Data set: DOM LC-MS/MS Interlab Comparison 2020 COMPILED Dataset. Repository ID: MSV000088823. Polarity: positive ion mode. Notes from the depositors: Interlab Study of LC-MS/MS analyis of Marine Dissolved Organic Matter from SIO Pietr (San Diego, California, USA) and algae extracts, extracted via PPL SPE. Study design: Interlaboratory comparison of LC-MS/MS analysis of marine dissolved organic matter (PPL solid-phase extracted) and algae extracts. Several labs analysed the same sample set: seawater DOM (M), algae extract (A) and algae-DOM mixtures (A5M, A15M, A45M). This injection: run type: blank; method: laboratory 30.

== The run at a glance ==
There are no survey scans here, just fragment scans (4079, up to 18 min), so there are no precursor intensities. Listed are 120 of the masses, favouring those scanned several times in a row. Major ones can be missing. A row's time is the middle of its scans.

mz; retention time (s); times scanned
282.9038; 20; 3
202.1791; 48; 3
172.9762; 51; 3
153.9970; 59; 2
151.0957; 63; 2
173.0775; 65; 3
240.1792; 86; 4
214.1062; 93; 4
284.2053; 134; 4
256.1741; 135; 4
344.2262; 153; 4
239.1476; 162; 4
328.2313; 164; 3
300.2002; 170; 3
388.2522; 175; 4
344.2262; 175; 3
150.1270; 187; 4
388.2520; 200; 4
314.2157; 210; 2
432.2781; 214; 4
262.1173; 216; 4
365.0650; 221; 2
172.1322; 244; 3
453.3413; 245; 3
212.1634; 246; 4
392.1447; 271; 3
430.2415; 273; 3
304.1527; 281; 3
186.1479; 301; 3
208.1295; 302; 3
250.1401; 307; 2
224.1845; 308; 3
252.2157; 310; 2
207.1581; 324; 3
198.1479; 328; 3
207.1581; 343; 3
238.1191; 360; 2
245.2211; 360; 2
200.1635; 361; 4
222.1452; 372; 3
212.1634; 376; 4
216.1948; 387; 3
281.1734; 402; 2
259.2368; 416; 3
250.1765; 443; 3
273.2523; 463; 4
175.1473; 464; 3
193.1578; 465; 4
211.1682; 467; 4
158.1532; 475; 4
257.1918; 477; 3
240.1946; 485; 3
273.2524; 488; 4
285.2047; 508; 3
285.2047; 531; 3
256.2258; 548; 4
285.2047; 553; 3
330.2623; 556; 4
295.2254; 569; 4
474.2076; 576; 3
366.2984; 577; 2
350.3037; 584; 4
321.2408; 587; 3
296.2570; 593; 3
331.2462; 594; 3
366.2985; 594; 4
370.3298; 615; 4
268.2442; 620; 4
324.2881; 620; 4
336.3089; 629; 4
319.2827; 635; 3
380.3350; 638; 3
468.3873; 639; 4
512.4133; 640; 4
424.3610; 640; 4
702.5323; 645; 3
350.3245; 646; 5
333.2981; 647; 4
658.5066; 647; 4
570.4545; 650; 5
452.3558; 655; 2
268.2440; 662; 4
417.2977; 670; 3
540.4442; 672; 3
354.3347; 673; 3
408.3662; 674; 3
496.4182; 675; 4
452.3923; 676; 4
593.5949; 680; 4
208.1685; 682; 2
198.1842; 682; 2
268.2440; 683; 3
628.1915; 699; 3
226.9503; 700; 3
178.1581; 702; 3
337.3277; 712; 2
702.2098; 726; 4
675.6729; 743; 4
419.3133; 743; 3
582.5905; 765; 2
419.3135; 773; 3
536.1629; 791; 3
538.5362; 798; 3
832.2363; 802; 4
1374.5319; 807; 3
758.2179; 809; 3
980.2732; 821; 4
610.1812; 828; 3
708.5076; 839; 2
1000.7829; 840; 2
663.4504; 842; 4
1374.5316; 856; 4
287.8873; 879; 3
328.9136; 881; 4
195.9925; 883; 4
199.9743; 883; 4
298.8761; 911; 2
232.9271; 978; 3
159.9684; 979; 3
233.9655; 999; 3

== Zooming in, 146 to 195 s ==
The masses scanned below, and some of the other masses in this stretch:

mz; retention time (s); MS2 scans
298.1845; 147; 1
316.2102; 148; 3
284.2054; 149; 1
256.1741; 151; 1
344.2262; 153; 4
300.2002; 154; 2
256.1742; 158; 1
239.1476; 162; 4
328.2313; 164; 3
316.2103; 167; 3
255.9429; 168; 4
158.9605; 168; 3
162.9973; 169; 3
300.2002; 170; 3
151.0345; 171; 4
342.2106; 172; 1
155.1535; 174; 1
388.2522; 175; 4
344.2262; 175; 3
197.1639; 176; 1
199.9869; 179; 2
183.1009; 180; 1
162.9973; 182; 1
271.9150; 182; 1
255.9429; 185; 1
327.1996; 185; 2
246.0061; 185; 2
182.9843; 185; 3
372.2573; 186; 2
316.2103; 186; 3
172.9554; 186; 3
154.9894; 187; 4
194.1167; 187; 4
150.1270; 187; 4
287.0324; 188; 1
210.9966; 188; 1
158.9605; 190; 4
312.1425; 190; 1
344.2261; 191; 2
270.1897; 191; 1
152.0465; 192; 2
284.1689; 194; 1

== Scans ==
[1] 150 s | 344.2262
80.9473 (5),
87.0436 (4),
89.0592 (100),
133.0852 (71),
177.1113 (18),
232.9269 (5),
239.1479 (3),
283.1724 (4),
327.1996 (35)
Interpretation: [M+NH4]+ of C14H30O8: heptaethylene glycol, OCCOCCOCCOCCOCCOCCOCCO. Confidence 0.96. Class: Organooxygen compounds.
Candidates for C14H30O8 [M+NH4]+, with the chance of each: 0.96 heptaethylene glycol, OCCOCCOCCOCCOCCOCCOCCO; 0.04 something else
Fragment ions: 87.0436: C4H7O2+; 89.0592: C4H9O2+ (*CCOCCO); 133.0852: C6H13O3+ (*CCOCCOCCO); 177.1113: C8H17O4+ (*CCOCCOCCOCCO); 327.1996: C14H31O8+ loss of NH3

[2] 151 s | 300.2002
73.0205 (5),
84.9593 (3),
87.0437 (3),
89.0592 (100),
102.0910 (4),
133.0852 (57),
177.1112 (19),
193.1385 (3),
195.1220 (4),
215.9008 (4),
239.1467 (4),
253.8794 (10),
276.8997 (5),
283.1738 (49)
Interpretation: [M+NH4]+ of C12H26O7: Hexaethylene glycol, OCCOCCOCCOCCOCCOCCO. Confidence 0.93. Class: Organooxygen compounds.
Candidates for C12H26O7 [M+NH4]+, with the chance of each: 0.93 Hexaethylene glycol, OCCOCCOCCOCCOCCOCCO; 0.07 something else
Fragment ions: 89.0592: C4H9O2+ (*CCOCCO); 133.0852: C6H13O3+ (*CCOCCOCCO); 283.1738: C12H27O7+ loss of NH3

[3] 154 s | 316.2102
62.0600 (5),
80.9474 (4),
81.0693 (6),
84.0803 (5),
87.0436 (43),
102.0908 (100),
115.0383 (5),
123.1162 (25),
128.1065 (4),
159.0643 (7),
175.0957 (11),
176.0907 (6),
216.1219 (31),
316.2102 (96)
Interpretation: Ion C16H30NO5+, likely [M+H]+ of C16H29NO5; structure open. Confidence 0.96.
Candidates for C16H29NO5 [M+H]+, with the chance of each: 0.49 COC(=O)CCC(=O)OCCN1C(C)(C)CC(O)CC1(C)C; 0.06 C=C(CC(=O)OC)OOCCN1C(C)(C)CC(O)CC1(C)C; 0.03 COC(=O)CCC(=O)OCCN1C(C)(C)CCC(O)C1(C)C; 0.42 something else
Fragment ions: 62.0600: C2H8NO+; 81.0693: C6H9+; 84.0803: C5H10N+; 87.0436: C4H7O2+; 102.0908: C5H12NO+; 115.0383: C5H7O3+; 123.1162: C9H15+; 159.0643: C7H11O4+; 175.0957: C8H15O4+; 176.0907: C7H14NO4+; 216.1219: C10H18NO4+; 316.2102: C16H30NO5+ (precursor)

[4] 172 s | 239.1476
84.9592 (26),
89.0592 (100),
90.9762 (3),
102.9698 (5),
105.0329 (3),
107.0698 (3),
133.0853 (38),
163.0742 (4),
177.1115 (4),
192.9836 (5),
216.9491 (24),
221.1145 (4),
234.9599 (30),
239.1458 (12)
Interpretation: [M+H]+ of C10H22O6, probably pentaethylene glycol, OCCOCCOCCOCCOCCO. Confidence 0.74. Class: Organooxygen compounds.
Candidates for C10H22O6 [M+H]+, with the chance of each: 0.74 pentaethylene glycol, OCCOCCOCCOCCOCCO; 0.26 something else
Fragment ions: 89.0592: C4H9O2+ (*CCOCCO); 133.0853: C6H13O3+ (*CCOCCOCCO); 177.1115: C8H17O4+ (*CCOCCOCCOCCO); 239.1458: C10H23O6+ (precursor)

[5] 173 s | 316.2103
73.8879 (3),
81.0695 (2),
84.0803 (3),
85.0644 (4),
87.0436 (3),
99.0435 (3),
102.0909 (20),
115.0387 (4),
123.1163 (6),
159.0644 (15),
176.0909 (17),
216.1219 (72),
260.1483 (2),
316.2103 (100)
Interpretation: Tentatively COC(=O)CCC(=O)OCCN1C(C)(C)CC(O)CC1(C)C (C16H29NO5, [M+H]+). Confidence 0.65.
Candidates for C16H29NO5 [M+H]+, with the chance of each: 0.65 COC(=O)CCC(=O)OCCN1C(C)(C)CC(O)CC1(C)C; 0.06 C=C(CC(=O)OC)OOCCN1C(C)(C)CC(O)CC1(C)C; 0.03 COC(=O)CCC(=O)OCCN1C(C)(C)CCC(O)C1(C)C; 0.26 something else
Fragment ions: 84.0803: C5H10N+; 85.0644: C5H9O+; 87.0436: C4H7O2+; 102.0909: C5H12NO+; 115.0387: C5H7O3+; 123.1163: C9H15+; 159.0644: C7H11O4+; 176.0909: C7H14NO4+; 216.1219: C10H18NO4+; 316.2103: C16H30NO5+ (precursor)

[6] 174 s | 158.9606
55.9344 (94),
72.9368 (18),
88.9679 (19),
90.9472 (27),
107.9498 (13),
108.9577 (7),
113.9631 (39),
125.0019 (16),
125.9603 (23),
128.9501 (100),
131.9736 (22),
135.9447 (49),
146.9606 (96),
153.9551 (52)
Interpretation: Likely inorganic or metal-containing ion. Confidence 0.80.

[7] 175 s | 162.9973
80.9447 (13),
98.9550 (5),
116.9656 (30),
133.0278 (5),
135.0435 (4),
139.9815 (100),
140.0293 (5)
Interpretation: Likely inorganic or metal-containing ion. Confidence 0.80.

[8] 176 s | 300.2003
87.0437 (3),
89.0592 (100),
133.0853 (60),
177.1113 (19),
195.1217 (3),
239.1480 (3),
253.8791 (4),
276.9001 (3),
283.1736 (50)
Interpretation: [M+NH4]+ of C12H26O7: Hexaethylene glycol, OCCOCCOCCOCCOCCOCCO. Confidence 0.95.
Candidates for C12H26O7 [M+NH4]+, with the chance of each: 0.95 Hexaethylene glycol, OCCOCCOCCOCCOCCOCCO; 0.05 something else
Fragment ions: 89.0592: C4H9O2+ (*CCOCCO); 133.0853: C6H13O3+ (*CCOCCOCCO); 283.1736: C12H27O7+ loss of NH3

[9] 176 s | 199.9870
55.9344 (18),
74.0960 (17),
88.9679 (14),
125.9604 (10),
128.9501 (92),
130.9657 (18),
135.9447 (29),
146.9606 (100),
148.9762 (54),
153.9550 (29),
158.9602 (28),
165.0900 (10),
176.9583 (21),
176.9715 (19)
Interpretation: Likely inorganic or metal-containing ion. Confidence 0.80.

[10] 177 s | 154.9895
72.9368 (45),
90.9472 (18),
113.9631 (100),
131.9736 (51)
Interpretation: Likely inorganic or metal-containing ion. Confidence 0.80.

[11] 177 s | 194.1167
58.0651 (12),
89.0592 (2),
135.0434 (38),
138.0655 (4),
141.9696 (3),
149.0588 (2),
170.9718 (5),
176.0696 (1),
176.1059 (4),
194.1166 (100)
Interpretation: Ion C11H16NO2+, likely [M]+ of C11H16NO2; structure open. Confidence 0.84.
Candidates for C11H16NO2 [M]+, with the chance of each: 0.51 (4-carboxyphenyl)methyl-trimethylazanium, C[N+](C)(C)Cc1ccc(C(=O)O)cc1; 0.06 (3-carboxyphenyl)methyl-trimethylazanium, C[N+](C)(C)Cc1cccc(C(=O)O)c1; 0.43 something else
Fragment ions: 58.0651: C3H8N+; 135.0434: C8H7O2+ loss of C3H9N; 149.0588: C9H9O2+ loss of C2H7N; 176.1059: C11H14NO+ loss of H2O; 194.1166: C11H16NO2+ (precursor)

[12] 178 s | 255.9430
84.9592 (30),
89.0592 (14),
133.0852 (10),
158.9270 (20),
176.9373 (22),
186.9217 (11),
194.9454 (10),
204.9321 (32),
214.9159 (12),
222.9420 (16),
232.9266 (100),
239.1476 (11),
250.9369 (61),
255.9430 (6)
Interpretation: Likely inorganic or metal-containing ion. Confidence 0.80.

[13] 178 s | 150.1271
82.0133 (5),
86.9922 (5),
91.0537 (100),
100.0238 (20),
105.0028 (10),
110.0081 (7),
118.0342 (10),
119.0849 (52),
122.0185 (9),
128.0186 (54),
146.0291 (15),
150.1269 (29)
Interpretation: Composition C10H16N+; not identified further. Confidence 1.00. Class: Benzene and substituted derivatives.
Fragment ions: 91.0537: C7H7+ loss of C3H9N; 119.0849: C9H11+ loss of CH5N; 150.1269: C10H16N+ (precursor)

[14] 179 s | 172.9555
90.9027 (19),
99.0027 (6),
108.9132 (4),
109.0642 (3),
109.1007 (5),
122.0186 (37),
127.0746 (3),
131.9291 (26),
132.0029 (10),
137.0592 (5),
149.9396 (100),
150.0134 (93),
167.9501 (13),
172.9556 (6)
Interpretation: Reads as iron adduct ion (FeC4H6N2Cl+). Confidence 0.88.

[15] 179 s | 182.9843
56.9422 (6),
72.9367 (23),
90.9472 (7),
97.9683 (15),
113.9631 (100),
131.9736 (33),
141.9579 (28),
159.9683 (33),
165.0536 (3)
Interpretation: Likely inorganic or metal-containing ion. Confidence 0.80.

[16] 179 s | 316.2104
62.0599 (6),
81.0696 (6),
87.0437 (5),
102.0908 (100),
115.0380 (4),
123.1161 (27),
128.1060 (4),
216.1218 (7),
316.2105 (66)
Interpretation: Ion C16H30NO5+, likely [M+H]+ of C16H29NO5; structure open. Confidence 0.89. Class: Fatty Acyls.
Candidates for C16H29NO5 [M+H]+, with the chance of each: 0.10 COC(=O)CCC(=O)OCCN1C(C)(C)CC(O)CC1(C)C; 0.03 CC1(C)CC(OC(=O)CCCC(=O)O)CC(C)(C)N1CCO (in silico); 0.03 COC(=O)CCC(=O)OC1CC(C)(C)N(CCO)C(C)(C)C1 (in silico); 0.84 something else
Fragment ions: 62.0599: C2H8NO+; 81.0696: C6H9+; 87.0437: C4H7O2+; 102.0908: C5H12NO+; 123.1161: C9H15+; 128.1060: C7H14NO+; 216.1218: C10H18NO4+; 316.2105: C16H30NO5+ (precursor)

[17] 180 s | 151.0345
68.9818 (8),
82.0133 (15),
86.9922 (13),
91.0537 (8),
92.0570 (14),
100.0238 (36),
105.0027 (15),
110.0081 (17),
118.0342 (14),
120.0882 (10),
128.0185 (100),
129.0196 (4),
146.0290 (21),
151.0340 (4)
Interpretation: Reads as magnesium adduct ion (MgC5H7N2O2+). Confidence 0.79.

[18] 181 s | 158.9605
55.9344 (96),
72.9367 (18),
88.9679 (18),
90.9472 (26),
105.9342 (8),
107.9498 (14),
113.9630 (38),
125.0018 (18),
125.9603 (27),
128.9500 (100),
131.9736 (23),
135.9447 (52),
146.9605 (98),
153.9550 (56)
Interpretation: Likely inorganic or metal-containing ion. Confidence 0.80.

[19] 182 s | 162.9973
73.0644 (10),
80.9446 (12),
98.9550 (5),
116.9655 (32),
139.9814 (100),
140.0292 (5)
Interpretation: Likely inorganic or metal-containing ion. Confidence 0.80.

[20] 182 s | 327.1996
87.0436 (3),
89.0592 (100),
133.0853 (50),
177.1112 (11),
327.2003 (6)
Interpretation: [M+H]+ of C14H30O8: heptaethylene glycol, OCCOCCOCCOCCOCCOCCOCCO. Confidence 0.98. Class: Organooxygen compounds.
Candidates for C14H30O8 [M+H]+, with the chance of each: 0.98 heptaethylene glycol, OCCOCCOCCOCCOCCOCCOCCO; 0.02 something else
Fragment ions: 89.0592: C4H9O2+ (*CCOCCO); 133.0853: C6H13O3+ (*CCOCCOCCO); 177.1112: C8H17O4+ (*CCOCCOCCOCCO); 327.2003: C14H31O8+ (precursor)

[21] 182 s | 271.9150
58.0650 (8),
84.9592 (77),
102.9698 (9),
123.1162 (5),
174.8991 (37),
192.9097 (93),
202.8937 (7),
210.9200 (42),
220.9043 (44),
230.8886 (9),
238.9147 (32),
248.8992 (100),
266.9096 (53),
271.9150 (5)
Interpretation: Likely inorganic or metal-containing ion. Confidence 0.80.

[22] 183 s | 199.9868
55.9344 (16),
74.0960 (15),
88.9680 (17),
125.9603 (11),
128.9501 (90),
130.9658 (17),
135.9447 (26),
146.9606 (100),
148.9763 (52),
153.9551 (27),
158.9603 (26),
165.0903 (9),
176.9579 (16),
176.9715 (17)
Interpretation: Likely inorganic or metal-containing ion. Confidence 0.80.

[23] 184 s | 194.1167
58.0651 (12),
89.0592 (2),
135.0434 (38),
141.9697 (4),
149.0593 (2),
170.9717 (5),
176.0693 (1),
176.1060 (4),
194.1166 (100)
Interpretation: Ion C11H16NO2+, likely [M]+ of C11H16NO2; structure open. Confidence 0.84.
Candidates for C11H16NO2 [M]+, with the chance of each: 0.51 (4-carboxyphenyl)methyl-trimethylazanium, C[N+](C)(C)Cc1ccc(C(=O)O)cc1; 0.06 (3-carboxyphenyl)methyl-trimethylazanium, C[N+](C)(C)Cc1cccc(C(=O)O)c1; 0.43 something else
Fragment ions: 58.0651: C3H8N+; 135.0434: C8H7O2+ loss of C3H9N; 149.0593: C9H9O2+ loss of C2H7N; 176.1060: C11H14NO+ loss of H2O; 194.1166: C11H16NO2+ (precursor)

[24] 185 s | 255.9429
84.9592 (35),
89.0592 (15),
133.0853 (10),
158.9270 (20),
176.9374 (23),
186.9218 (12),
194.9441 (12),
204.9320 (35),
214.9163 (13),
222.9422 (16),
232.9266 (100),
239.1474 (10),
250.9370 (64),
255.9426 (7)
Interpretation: Likely inorganic or metal-containing ion. Confidence 0.80.

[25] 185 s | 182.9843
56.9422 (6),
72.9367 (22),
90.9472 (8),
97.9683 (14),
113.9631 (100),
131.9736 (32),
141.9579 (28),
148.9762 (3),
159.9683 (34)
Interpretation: Likely inorganic or metal-containing ion. Confidence 0.80.

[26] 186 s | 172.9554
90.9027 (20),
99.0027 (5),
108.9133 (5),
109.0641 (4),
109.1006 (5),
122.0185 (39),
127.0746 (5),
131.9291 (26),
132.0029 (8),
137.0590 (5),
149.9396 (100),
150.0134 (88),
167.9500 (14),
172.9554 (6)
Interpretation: Reads as iron adduct ion (FeC4H6N2Cl+). Confidence 0.88.

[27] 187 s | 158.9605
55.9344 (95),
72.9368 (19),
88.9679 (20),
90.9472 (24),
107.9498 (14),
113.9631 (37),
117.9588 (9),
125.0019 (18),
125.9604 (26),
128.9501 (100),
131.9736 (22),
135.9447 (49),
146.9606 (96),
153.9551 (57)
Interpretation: Likely inorganic or metal-containing ion. Confidence 0.80.

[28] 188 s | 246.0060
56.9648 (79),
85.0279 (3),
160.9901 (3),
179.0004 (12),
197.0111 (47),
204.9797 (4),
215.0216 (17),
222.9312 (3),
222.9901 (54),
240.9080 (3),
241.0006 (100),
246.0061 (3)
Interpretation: Reads as calcium adduct ion (CaC10H8NO4+). A better scan would help confirm this. Confidence 0.74.

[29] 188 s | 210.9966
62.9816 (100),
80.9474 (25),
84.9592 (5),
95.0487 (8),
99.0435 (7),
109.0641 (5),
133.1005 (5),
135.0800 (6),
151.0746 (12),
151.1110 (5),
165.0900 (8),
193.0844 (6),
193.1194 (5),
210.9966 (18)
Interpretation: No formula scored well. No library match.

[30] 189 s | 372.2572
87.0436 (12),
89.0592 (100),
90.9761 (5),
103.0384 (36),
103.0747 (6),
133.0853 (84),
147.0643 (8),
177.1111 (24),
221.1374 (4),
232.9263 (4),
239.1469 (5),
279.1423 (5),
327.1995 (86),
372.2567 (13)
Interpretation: Ion C16H38NO8+, likely [M+NH4]+ of C16H34O8; structure open. Confidence 0.82.
Candidates for C16H34O8 [M+NH4]+, with the chance of each: 0.13 CCOCCOCCOCCOCCOCCOCCOCCO; 0.87 something else
Fragment ions: 87.0436: C4H7O2+; 89.0592: C4H9O2+; 103.0384: C4H7O3+; 103.0747: C5H11O2+; 133.0853: C6H13O3+; 147.0643: C6H11O4+; 177.1111: C8H17O4+; 239.1469: C10H23O6+; 327.1995: C14H31O8+ loss of C2H7N; 372.2567: C16H38NO8+ (precursor)

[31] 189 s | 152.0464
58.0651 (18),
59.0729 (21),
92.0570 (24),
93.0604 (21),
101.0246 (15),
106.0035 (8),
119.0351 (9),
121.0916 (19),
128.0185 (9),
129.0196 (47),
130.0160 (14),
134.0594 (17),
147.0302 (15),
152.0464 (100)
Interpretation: Low-mass fragments fit 58.0651 C3H8N+. No formula scored well. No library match.

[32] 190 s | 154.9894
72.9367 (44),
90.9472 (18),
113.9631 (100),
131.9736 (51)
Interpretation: Likely inorganic or metal-containing ion. Confidence 0.80.

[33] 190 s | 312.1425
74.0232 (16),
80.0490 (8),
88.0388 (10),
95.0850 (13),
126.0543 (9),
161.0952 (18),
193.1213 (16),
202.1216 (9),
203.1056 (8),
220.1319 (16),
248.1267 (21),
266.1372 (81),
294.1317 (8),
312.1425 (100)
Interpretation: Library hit: 3-Pyrrolidineacetic acid, 2-carboxy-4-[(1Z,3E,5R)-5-carboxy-1-methyl-1,3-hexadien-1-yl]-, (2S,3S,4S)-; C15H21NO6; [M+H]+; CC(=CC=CC(C)C(=O)O)C1CNC(C(=O)O)C1CC(=O)O.
Fragment ions: 74.0232: C2H4NO2+; 80.0490: C5H6N+; 88.0388: C3H6NO2+; 95.0850: C7H11+; 126.0543: C6H8NO2+; 161.0952: C11H13O+; 193.1213: C12H17O2+; 202.1216: C13H16NO+; 203.1056: C13H15O2+; 220.1319: C13H18NO2+ loss of C2H4O4; 248.1267: C14H18NO3+ loss of CH2O2 + H2O; 266.1372: C14H20NO4+ loss of CH2O2; 294.1317: C15H20NO5+ loss of H2O; 312.1425: C15H22NO6+ (precursor)

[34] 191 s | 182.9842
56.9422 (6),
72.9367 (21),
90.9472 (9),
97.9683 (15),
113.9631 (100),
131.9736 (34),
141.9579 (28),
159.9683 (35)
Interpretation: Likely inorganic or metal-containing ion. Confidence 0.80.

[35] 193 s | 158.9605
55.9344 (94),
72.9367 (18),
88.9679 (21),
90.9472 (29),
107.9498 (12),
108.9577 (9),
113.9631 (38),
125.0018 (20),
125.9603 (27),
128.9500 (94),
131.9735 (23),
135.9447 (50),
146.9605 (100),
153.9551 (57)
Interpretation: Likely inorganic or metal-containing ion. Confidence 0.80.

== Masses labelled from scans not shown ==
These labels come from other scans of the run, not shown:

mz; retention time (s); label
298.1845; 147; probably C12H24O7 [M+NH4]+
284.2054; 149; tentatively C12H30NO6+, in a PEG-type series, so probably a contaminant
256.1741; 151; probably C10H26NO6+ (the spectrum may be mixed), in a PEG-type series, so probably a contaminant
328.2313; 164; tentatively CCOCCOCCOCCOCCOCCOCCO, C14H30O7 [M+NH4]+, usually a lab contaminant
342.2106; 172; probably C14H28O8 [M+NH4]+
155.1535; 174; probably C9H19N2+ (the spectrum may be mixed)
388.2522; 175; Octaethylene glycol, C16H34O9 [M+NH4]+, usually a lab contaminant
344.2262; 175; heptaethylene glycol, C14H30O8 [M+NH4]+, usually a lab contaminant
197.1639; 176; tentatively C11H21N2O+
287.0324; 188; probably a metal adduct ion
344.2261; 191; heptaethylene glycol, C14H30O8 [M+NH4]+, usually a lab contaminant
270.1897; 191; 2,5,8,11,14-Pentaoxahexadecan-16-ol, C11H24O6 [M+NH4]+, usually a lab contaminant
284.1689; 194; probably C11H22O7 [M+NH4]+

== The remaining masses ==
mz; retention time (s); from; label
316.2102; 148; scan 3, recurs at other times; probably C16H29NO5 [M+H]+ (perhaps background, or a peak's tail)
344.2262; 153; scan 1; heptaethylene glycol, C14H30O8 [M+NH4]+, usually a lab contaminant
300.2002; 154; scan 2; Hexaethylene glycol, C12H26O7 [M+NH4]+, usually a lab contaminant
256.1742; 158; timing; probably [M+NH4]+ of the molecule that gives 239.1476 (likely pentaethylene glycol), usually a lab contaminant
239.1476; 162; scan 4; likely pentaethylene glycol, C10H22O6 [M+H]+, usually a lab contaminant
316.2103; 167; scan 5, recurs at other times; tentatively COC(=O)CCC(=O)OCCN1C(C)(C)CC(O)CC1(C)C, C16H29NO5 [M+H]+, usually a lab contaminant (perhaps background, or a peak's tail)
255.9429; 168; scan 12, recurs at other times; probably an inorganic or metal-containing ion (perhaps background, or a peak's tail)
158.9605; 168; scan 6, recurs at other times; probably an inorganic or metal-containing ion (perhaps background, or a peak's tail)
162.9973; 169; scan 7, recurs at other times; probably an inorganic or metal-containing ion (perhaps background, or a peak's tail)
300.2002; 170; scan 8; Hexaethylene glycol, C12H26O7 [M+NH4]+, usually a lab contaminant
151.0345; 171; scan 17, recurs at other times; probably a magnesium adduct ion (perhaps background, or a peak's tail)
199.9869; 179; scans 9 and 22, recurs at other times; probably an inorganic or metal-containing ion (perhaps background, or a peak's tail)
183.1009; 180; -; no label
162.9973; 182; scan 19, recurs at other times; probably an inorganic or metal-containing ion (perhaps background, or a peak's tail)
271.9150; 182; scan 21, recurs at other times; probably an inorganic or metal-containing ion (perhaps background, or a peak's tail)
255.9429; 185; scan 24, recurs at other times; probably an inorganic or metal-containing ion (perhaps background, or a peak's tail)
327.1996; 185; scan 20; heptaethylene glycol, C14H30O8 [M+H]+, usually a lab contaminant
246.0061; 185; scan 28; probably a calcium adduct ion
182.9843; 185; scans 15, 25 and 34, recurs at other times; probably an inorganic or metal-containing ion (perhaps background, or a peak's tail)
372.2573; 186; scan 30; probably C16H34O8 [M+NH4]+, in a PEG-type series, so probably a contaminant
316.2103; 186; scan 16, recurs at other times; probably C16H29NO5 [M+H]+ (perhaps background, or a peak's tail)
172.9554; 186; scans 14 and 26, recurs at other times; probably an iron adduct ion (perhaps background, or a peak's tail)
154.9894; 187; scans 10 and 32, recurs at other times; probably an inorganic or metal-containing ion (perhaps background, or a peak's tail)
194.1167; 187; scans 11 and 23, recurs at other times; probably C11H16NO2 [M]+ (perhaps background, or a peak's tail)
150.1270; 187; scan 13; C10H16N+
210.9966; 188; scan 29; no label
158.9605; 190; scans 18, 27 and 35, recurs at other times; probably an inorganic or metal-containing ion (perhaps background, or a peak's tail)
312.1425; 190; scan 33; putatively 3-Pyrrolidineacetic acid, 2-carboxy-4-[(1Z,3E,5R)-5-carboxy-1-methyl-1,3-hexadien-1-yl]-, (2S,3S,4S)-, C15H21NO6 [M+H]+
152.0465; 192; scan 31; no label

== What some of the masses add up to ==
- At 162 s, 2 masses probably come from one molecule, likely pentaethylene glycol (C10H22O6), usually a lab contaminant: 239.1476 [M+H]+ and 256.1742 [M+NH4]+.